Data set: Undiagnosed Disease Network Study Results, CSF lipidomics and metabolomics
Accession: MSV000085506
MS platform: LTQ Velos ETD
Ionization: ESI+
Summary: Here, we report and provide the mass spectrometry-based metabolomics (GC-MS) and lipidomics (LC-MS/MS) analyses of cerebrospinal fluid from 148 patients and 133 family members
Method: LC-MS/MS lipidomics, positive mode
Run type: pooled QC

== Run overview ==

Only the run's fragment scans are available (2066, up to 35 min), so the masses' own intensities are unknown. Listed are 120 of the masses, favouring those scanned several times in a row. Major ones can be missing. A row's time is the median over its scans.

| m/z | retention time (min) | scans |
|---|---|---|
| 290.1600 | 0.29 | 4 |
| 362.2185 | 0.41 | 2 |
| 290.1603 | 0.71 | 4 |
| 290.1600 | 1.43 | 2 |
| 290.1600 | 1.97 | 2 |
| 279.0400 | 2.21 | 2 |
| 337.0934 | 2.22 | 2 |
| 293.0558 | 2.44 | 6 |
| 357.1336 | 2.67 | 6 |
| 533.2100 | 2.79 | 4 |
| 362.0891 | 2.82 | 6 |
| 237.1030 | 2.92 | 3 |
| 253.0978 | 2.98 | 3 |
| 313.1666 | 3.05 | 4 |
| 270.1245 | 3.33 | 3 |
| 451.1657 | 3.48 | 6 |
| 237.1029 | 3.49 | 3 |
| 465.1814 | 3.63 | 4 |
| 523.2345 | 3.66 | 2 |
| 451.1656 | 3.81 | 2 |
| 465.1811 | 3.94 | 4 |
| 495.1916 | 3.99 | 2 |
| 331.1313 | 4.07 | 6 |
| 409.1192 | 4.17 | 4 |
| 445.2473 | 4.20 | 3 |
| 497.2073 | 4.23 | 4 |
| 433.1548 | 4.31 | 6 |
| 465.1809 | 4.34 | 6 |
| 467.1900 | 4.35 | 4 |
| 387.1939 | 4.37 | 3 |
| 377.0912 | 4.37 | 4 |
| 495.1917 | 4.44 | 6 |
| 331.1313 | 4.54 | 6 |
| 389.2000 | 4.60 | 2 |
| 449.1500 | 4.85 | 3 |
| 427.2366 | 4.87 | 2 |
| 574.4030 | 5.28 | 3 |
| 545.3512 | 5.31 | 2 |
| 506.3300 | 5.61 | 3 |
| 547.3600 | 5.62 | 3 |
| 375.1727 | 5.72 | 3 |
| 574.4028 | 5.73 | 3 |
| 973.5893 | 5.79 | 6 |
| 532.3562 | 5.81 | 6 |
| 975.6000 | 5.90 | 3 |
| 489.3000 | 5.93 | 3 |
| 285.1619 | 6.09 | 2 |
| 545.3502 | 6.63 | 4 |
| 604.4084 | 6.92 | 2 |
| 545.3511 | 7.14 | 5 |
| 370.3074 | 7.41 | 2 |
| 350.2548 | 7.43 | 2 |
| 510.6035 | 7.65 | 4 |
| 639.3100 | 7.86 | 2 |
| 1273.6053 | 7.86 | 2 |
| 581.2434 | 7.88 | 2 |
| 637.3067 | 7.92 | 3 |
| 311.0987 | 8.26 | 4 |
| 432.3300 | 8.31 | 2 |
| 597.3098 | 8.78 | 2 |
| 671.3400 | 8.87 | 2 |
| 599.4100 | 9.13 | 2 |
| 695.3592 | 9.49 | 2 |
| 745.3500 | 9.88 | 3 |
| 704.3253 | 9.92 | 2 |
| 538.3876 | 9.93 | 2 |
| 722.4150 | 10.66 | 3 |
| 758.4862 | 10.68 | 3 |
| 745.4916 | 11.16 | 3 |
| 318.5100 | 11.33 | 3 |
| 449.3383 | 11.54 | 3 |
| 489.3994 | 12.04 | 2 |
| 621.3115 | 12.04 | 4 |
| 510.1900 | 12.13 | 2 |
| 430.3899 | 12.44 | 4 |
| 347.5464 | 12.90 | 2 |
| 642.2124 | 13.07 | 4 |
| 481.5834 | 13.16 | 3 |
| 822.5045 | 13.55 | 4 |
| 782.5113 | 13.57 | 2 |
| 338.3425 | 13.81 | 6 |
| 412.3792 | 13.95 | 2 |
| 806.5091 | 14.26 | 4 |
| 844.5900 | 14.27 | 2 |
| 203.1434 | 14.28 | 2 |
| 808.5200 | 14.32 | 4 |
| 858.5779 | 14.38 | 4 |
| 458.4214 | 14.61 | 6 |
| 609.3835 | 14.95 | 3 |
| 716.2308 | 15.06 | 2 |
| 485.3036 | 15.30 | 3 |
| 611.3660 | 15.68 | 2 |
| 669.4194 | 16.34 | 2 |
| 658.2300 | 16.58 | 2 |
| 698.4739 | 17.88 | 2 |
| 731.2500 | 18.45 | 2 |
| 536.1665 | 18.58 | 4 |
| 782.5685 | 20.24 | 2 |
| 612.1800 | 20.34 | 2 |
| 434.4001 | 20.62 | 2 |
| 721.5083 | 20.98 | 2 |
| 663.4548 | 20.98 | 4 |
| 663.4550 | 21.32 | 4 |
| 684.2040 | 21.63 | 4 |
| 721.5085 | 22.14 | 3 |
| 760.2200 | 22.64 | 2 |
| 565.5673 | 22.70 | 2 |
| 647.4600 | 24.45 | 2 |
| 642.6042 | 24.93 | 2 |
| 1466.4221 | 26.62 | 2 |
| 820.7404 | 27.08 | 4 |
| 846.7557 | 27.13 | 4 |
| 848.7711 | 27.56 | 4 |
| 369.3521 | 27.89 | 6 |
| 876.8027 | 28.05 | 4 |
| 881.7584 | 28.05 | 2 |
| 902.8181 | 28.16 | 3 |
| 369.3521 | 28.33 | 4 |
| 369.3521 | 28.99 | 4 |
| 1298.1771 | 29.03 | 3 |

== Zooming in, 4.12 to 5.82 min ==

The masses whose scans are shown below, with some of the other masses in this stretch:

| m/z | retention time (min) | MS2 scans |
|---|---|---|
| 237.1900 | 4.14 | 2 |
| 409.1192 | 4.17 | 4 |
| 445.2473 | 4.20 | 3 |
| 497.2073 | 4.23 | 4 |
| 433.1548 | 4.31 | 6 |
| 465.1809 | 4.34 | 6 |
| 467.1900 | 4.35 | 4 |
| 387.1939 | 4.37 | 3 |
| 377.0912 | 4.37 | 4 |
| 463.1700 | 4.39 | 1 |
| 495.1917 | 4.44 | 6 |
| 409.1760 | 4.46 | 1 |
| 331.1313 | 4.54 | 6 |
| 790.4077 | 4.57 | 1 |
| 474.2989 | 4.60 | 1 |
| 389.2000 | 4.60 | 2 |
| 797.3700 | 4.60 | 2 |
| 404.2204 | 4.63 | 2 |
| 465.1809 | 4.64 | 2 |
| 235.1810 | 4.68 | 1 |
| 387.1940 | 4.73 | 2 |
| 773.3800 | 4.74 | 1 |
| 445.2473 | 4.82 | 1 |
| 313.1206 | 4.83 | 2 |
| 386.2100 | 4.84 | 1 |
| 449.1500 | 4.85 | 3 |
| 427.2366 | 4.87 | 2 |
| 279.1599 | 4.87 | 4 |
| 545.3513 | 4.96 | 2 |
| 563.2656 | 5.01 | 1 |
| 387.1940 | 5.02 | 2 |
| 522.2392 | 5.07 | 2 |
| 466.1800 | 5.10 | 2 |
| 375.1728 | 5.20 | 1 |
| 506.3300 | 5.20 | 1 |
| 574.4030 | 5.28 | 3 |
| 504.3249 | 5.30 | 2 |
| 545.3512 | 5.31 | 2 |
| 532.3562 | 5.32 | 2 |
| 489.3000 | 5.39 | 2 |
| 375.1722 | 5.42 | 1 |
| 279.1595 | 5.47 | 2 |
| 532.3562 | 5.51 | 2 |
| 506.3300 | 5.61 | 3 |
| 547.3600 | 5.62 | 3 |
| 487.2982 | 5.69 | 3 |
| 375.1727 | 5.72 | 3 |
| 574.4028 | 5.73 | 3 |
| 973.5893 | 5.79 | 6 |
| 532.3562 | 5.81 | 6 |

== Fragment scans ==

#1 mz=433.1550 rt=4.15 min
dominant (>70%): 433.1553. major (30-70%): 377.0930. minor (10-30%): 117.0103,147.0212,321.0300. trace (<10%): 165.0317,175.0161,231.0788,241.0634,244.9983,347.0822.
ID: Tentative composition C19H31O7P2+.
Peaks:
- 433.1553 = precursor
- 377.0930 = C15H23O7P2+ (loss of C4H8)
- 347.0822 = C14H21O6P2+ (loss of C5H10O)
- 321.0300 = C11H15O7P2+ (loss of C8H16)
- 244.9983 = C5H11O7P2+ (loss of C14H20)
- 175.0161 = C6H8O4P+
- 165.0317 = C5H10O4P+
- 147.0212 = C5H8O3P+
Candidates for C19H30O7P2 [M+H]+, with the chance of each:
- CC(C)(C)c1ccc(OP2(=O)OCC3(COP(=O)(O)C3)CO2)c(C(C)(C)C)c1 (in silico) (16%)
- none of these (84%)

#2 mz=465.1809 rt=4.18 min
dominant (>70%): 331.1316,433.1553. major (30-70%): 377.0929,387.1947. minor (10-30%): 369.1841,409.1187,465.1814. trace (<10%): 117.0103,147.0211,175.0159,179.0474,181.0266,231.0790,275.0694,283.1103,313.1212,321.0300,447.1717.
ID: Precursor loses CH4O to 433.1553, C4H8 to 409.1187. Formula candidates: C20H35O8P2+, score 0.81. Top candidate: [M+H]+ of C20H34O8P2. Under C20H35O8P2+: peaks explained: 447.1717 C20H33O7P2+, 433.1553 C19H31O7P2+, 409.1187 C16H27O8P2+, 377.0929 C15H23O7P2+, 369.1841 C19H30O5P+, 321.0300 C11H15O7P2+, 313.1212 C15H22O5P+, 181.0266 C5H10O5P+. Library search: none.

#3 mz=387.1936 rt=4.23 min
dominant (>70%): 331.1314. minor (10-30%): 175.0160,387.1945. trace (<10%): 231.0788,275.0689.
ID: Precursor loses C4H8 to 331.1314. Formula candidates: C19H32O6P+, score 0.62; C24H28NaO3+, score 0.11. Under C19H32O6P+: assigned product ions: 331.1314 C15H24O6P+, 275.0689 C11H16O6P+, 231.0788 C10H16O4P+, 175.0160 C6H8O4P+. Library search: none.

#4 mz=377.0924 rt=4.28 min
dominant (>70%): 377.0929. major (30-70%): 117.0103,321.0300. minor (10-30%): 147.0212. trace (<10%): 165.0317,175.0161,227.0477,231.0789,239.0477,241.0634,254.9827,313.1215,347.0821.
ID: Reads as calcium adduct ion (CaC17H21O7+).

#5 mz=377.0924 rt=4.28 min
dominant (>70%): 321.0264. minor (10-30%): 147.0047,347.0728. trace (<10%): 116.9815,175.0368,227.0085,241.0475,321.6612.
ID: Reads as calcium adduct ion (CaC17H21O7+). A better scan would help confirm this.

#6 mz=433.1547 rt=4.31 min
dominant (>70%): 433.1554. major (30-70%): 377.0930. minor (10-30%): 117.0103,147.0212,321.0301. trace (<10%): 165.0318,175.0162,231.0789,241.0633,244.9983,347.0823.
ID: Tentative composition C19H31O7P2+.
Peaks:
- 433.1554 = precursor
- 377.0930 = C15H23O7P2+ (loss of C4H8)
- 347.0823 = C14H21O6P2+ (loss of C5H10O)
- 321.0301 = C11H15O7P2+ (loss of C8H16)
- 244.9983 = C5H11O7P2+ (loss of C14H20)
- 175.0162 = C6H8O4P+
- 165.0318 = C5H10O4P+
- 147.0212 = C5H8O3P+
Candidates for C19H30O7P2 [M+H]+, with the chance of each:
- CC(C)(C)c1ccc(OP2(=O)OCC3(COP(=O)(O)C3)CO2)c(C(C)(C)C)c1 (in silico) (16%)
- none of these (84%)

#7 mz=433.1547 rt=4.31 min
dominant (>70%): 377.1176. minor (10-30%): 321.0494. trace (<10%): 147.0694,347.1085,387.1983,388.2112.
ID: Formula candidates: C28H21N2O3+, score 0.09. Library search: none.

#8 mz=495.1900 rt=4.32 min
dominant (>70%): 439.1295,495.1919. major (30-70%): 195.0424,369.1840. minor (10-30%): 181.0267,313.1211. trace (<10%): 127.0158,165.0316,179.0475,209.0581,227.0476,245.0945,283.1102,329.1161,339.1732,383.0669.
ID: Formula candidates: C21H37O9P2+, score 0.24. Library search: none.

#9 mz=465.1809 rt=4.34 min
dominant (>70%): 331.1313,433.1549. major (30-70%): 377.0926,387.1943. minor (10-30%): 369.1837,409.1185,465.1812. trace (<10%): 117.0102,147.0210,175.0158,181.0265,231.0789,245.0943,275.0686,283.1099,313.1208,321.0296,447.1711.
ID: Precursor loses CH4O to 433.1549, C4H8 to 409.1185. Formula candidates: C20H35O8P2+, score 0.83. Top candidate: [M+H]+ of C20H34O8P2. Under C20H35O8P2+: fragments: 447.1711 C20H33O7P2+, 433.1549 C19H31O7P2+, 409.1185 C16H27O8P2+, 377.0926 C15H23O7P2+, 369.1837 C19H30O5P+, 321.0296 C11H15O7P2+, 313.1208 C15H22O5P+, 181.0265 C5H10O5P+. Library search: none.

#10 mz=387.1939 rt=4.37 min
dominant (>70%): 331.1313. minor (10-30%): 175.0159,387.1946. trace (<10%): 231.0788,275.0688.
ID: Precursor loses C4H8 to 331.1313. Formula candidates: C19H32O6P+, score 0.45. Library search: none.

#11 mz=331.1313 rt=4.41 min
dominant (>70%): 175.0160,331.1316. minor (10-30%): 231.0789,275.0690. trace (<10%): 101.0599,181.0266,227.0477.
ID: Tentative composition C15H24O6P+.
Peaks:
- 331.1316 = precursor
- 275.0690 = C11H16O6P+ (loss of C4H8)
- 231.0789 = C10H16O4P+ (loss of C5H8O2)
- 227.0477 = C10H12O4P+ (loss of C5H12O2)
- 175.0160 = C6H8O4P+ (loss of C9H16O2)
- 101.0599 = C5H9O2+
Candidates for C15H23O6P [M+H]+, with the chance of each:
- CCCCOP(=O)(OCC1(CO)COC1)Oc1ccccc1 (in silico) (15%)
- none of these (85%)

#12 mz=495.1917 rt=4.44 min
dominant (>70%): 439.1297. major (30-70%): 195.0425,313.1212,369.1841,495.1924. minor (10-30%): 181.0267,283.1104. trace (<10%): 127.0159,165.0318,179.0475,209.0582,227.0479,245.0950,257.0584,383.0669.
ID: Precursor loses C4H8 to 439.1297. Formula candidates: C21H37O9P2+, score 0.85. Top candidate: [M+H]+ of C21H36O9P2. Under C21H37O9P2+: assigned product ions: 439.1297 C17H29O9P2+, 383.0669 C13H21O9P2+, 369.1841 C19H30O5P+, 313.1212 C15H22O5P+, 283.1104 C14H20O4P+, 245.0950 C11H18O4P+, 227.0479 C10H12O4P+, 209.0582 C7H14O5P+, 195.0425 C6H12O5P+, 181.0267 C5H10O5P+, 179.0475 C6H12O4P+, 165.0318 C5H10O4P+, 127.0159 C2H8O4P+. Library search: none.

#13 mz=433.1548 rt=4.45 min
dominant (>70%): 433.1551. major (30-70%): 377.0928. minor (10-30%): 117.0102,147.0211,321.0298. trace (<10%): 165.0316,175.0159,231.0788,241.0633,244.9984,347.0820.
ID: Tentative composition C19H31O7P2+.
Peaks:
- 433.1551 = precursor
- 377.0928 = C15H23O7P2+ (loss of C4H8)
- 347.0820 = C14H21O6P2+ (loss of C5H10O)
- 321.0298 = C11H15O7P2+ (loss of C8H16)
- 175.0159 = C6H8O4P+
- 165.0316 = C5H10O4P+
- 147.0211 = C5H8O3P+
Candidates for C19H30O7P2 [M+H]+, with the chance of each:
- CC(C)(C)c1ccc(OP2(=O)OCC3(COP(=O)(O)C3)CO2)c(C(C)(C)C)c1 (in silico) (16%)
- none of these (84%)

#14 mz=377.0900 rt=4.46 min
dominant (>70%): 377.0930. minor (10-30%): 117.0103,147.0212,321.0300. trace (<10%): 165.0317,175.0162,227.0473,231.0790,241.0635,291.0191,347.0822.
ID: Reads as calcium adduct ion (CaC17H21O7+).

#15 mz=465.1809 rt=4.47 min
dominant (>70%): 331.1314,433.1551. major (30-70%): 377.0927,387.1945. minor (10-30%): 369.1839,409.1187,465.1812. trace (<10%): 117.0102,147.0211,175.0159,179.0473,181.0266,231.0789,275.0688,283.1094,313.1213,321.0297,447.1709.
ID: Precursor loses CH4O to 433.1551, C4H8 to 409.1187. Formula candidates: C20H35O8P2+, score 0.82. Top candidate: [M+H]+ of C20H34O8P2. Under C20H35O8P2+: assigned ions: 447.1709 C20H33O7P2+, 433.1551 C19H31O7P2+, 409.1187 C16H27O8P2+, 377.0927 C15H23O7P2+, 369.1839 C19H30O5P+, 321.0297 C11H15O7P2+, 313.1213 C15H22O5P+, 181.0266 C5H10O5P+. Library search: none.

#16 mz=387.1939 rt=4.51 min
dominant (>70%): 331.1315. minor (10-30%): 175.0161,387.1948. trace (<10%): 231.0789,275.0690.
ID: Precursor loses C4H8 to 331.1315. Formula candidates: C19H32O6P+, score 0.47. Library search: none.

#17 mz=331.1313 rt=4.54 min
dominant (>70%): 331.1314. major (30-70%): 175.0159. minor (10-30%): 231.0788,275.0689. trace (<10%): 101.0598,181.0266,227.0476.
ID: Tentative composition C15H24O6P+.
Peaks:
- 331.1314 = precursor
- 275.0689 = C11H16O6P+ (loss of C4H8)
- 231.0788 = C10H16O4P+ (loss of C5H8O2)
- 227.0476 = C10H12O4P+ (loss of C5H12O2)
- 175.0159 = C6H8O4P+ (loss of C9H16O2)
- 101.0598 = C5H9O2+
Candidates for C15H23O6P [M+H]+, with the chance of each:
- CCCCOP(=O)(OCC1(CO)COC1)Oc1ccccc1 (in silico) (15%)
- none of these (85%)

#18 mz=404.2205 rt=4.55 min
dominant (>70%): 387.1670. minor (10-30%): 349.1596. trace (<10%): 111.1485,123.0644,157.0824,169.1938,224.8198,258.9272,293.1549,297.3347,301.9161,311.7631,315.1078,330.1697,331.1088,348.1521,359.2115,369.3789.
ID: Tentative composition C22H26N7O+. A better scan would help confirm this. Much of the strong signal is not assigned to this ion.

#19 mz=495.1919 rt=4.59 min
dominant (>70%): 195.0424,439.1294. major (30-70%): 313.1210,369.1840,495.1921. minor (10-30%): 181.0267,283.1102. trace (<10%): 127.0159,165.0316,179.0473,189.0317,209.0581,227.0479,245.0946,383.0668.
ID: Precursor loses C4H8 to 439.1294. Formula candidates: C21H37O9P2+, score 0.82. Top candidate: [M+H]+ of C21H36O9P2. Under C21H37O9P2+: peaks explained: 439.1294 C17H29O9P2+, 383.0668 C13H21O9P2+, 369.1840 C19H30O5P+, 313.1210 C15H22O5P+, 283.1102 C14H20O4P+, 245.0946 C11H18O4P+, 209.0581 C7H14O5P+, 195.0424 C6H12O5P+, 181.0267 C5H10O5P+, 179.0473 C6H12O4P+, 165.0316 C5H10O4P+, 127.0159 C2H8O4P+. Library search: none.

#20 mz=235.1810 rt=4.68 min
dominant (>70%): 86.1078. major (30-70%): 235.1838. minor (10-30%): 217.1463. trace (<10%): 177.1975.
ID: Tentative composition C14H23N2O+.

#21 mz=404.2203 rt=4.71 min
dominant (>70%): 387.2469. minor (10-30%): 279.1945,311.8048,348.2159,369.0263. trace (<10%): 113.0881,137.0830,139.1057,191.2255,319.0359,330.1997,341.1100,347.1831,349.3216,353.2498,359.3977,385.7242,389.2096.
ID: Tentative composition C22H26N7O+. A better scan would help confirm this. Much of the strong signal is not assigned to this ion.

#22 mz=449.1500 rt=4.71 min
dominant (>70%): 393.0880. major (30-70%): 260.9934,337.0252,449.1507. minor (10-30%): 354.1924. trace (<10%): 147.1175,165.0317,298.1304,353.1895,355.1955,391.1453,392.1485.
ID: Precursor loses C4H8 to 393.0880. Small ions: 147.1175 C11H15+. No formula scored well. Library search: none.

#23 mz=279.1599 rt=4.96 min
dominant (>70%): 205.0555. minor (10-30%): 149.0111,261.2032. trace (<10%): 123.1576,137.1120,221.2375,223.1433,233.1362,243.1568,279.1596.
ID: Composition C16H23O4+; not identified further. A better scan would help confirm this. Much of the strong signal is not assigned to this ion.

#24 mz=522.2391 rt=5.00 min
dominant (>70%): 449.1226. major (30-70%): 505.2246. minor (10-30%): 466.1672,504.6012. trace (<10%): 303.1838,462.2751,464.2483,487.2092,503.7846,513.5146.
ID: Tentative composition C32H32N3O4+. A better scan would help confirm this. Much of the strong signal is not assigned to this ion.

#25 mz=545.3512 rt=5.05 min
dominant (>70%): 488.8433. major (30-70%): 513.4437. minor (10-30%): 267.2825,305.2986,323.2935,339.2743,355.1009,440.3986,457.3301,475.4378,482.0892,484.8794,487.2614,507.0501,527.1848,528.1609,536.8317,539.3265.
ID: Tentative composition C31H50N2O4P+. This ion alone may not settle the call. Much of the strong signal is not assigned to this ion.

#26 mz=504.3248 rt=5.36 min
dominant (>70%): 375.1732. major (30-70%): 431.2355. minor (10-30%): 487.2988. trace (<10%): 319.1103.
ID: Tentative composition C29H47NO4P+.
Peaks:
- 487.2988 = C29H44O4P+ (loss of NH3)
- 431.2355 = C25H36O4P+ (loss of C4H11N)
- 375.1732 = C21H28O4P+ (loss of C8H19N)
- 319.1103 = C17H20O4P+ (loss of C12H27N)
Candidates for C29H43O4P [M+NH4]+, with the chance of each:
- CC(C)(C)c1cc2c(c(C(C)(C)C)c1)OP(=O)(O)Oc1c(cc(C(C)(C)C)cc1C(C)(C)C)C2 (47%)
- none of these (53%)

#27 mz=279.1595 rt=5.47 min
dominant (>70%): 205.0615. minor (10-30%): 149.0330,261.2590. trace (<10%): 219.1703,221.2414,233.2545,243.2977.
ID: Tentative composition C16H23O4+. Much of the strong signal is not assigned to this ion.

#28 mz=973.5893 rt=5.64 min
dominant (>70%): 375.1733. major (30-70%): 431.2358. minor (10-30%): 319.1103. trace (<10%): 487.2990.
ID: Tentative composition C58H87O8P2+.
Peaks:
- 487.2990 = C29H44O4P+
- 431.2358 = C25H36O4P+
- 375.1733 = C21H28O4P+
- 319.1103 = C17H20O4P+

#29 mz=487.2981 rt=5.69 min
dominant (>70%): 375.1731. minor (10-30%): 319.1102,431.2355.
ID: Tentatively CC(C)(C)c1cc2c(c(C(C)(C)C)c1)OP(=O)(O)Oc1c(cc(C(C)(C)C)cc1C(C)(C)C)C2 (C29H43O4P, [M+H]+).
Peaks:
- 431.2355 = C25H36O4P+ (loss of C4H8)
- 375.1731 = C21H28O4P+ (loss of C8H16)
- 319.1102 = C17H20O4P+ (loss of C12H24)
Candidates for C29H43O4P [M+H]+, with the chance of each:
- CC(C)(C)c1cc2c(c(C(C)(C)C)c1)OP(=O)(O)Oc1c(cc(C(C)(C)C)cc1C(C)(C)C)C2 (54%)
- CC(C)(C)c1ccc2c(C(C)(C)C)c1Cc1c(C(C)(C)C)ccc(c1C(C)(C)C)OP(=O)(O)O2 (4%)
- COP1(=O)Oc2c(cc(C(C)(C)C)cc2C(C)(C)C)-c2cc(C(C)(C)C)cc(C(C)(C)C)c2O1 (4%)
- CC(C)(C)c1cc2c(c(C(C)(C)C)c1)Cc1c(cc(C(C)(C)C)cc1C(C)(C)C)OP(=O)(O)O2 (4%)
- none of these (34%)

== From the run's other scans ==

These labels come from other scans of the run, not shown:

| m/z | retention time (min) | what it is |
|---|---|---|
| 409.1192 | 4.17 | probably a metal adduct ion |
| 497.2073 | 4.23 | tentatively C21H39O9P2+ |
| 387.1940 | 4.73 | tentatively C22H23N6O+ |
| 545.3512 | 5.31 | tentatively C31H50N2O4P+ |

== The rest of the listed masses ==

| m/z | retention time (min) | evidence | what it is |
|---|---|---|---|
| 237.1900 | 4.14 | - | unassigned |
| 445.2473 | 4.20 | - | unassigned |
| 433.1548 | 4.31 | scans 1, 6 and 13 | tentatively C19H31O7P2+ |
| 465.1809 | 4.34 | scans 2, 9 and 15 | unassigned |
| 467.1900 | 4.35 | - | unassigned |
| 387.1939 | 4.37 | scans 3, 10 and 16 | unassigned |
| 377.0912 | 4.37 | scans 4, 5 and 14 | probably a calcium adduct ion |
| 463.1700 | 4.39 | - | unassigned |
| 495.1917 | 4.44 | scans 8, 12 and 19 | unassigned |
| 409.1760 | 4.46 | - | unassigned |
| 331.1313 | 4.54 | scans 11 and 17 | tentatively C15H24O6P+ |
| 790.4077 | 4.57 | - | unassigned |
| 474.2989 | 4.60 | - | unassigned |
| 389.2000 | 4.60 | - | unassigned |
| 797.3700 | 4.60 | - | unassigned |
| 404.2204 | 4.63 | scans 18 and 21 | tentatively C22H26N7O+ (the spectrum may be mixed) |
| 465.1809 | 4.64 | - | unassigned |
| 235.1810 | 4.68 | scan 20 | tentatively C14H23N2O+ |
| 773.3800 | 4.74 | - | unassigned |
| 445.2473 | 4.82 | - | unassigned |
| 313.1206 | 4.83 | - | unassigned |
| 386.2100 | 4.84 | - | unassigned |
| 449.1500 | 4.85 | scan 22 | unassigned |
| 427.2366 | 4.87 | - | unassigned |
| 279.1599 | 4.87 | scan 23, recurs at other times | probably C16H23O4+ (the spectrum may be mixed) (perhaps background, or a peak's tail) |
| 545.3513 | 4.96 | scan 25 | tentatively C31H50N2O4P+ (the spectrum may be mixed) |
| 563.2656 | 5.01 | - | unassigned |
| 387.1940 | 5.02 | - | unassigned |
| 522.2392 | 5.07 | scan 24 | tentatively C32H32N3O4+ (the spectrum may be mixed) |
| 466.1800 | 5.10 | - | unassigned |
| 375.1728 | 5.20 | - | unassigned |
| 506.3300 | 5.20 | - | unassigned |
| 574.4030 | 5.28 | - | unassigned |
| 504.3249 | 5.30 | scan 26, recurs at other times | tentatively C29H47NO4P+ (perhaps background, or a peak's tail) |
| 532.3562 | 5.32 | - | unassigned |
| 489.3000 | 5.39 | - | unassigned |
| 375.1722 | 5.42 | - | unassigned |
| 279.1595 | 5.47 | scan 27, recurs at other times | tentatively C16H23O4+ (the spectrum may be mixed) (perhaps background, or a peak's tail) |
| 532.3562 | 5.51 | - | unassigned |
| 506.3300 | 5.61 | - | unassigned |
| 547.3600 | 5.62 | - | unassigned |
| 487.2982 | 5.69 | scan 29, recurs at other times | tentatively CC(C)(C)c1cc2c(c(C(C)(C)C)c1)OP(=O)(O)Oc1c(cc(C(C)(C)C)cc1C(C)(C)C)C2, C29H43O4P [M+H]+, usually a lab contaminant (perhaps background, or a peak's tail) |
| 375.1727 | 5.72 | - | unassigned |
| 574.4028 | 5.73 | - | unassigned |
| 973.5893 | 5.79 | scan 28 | tentatively C58H87O8P2+ |
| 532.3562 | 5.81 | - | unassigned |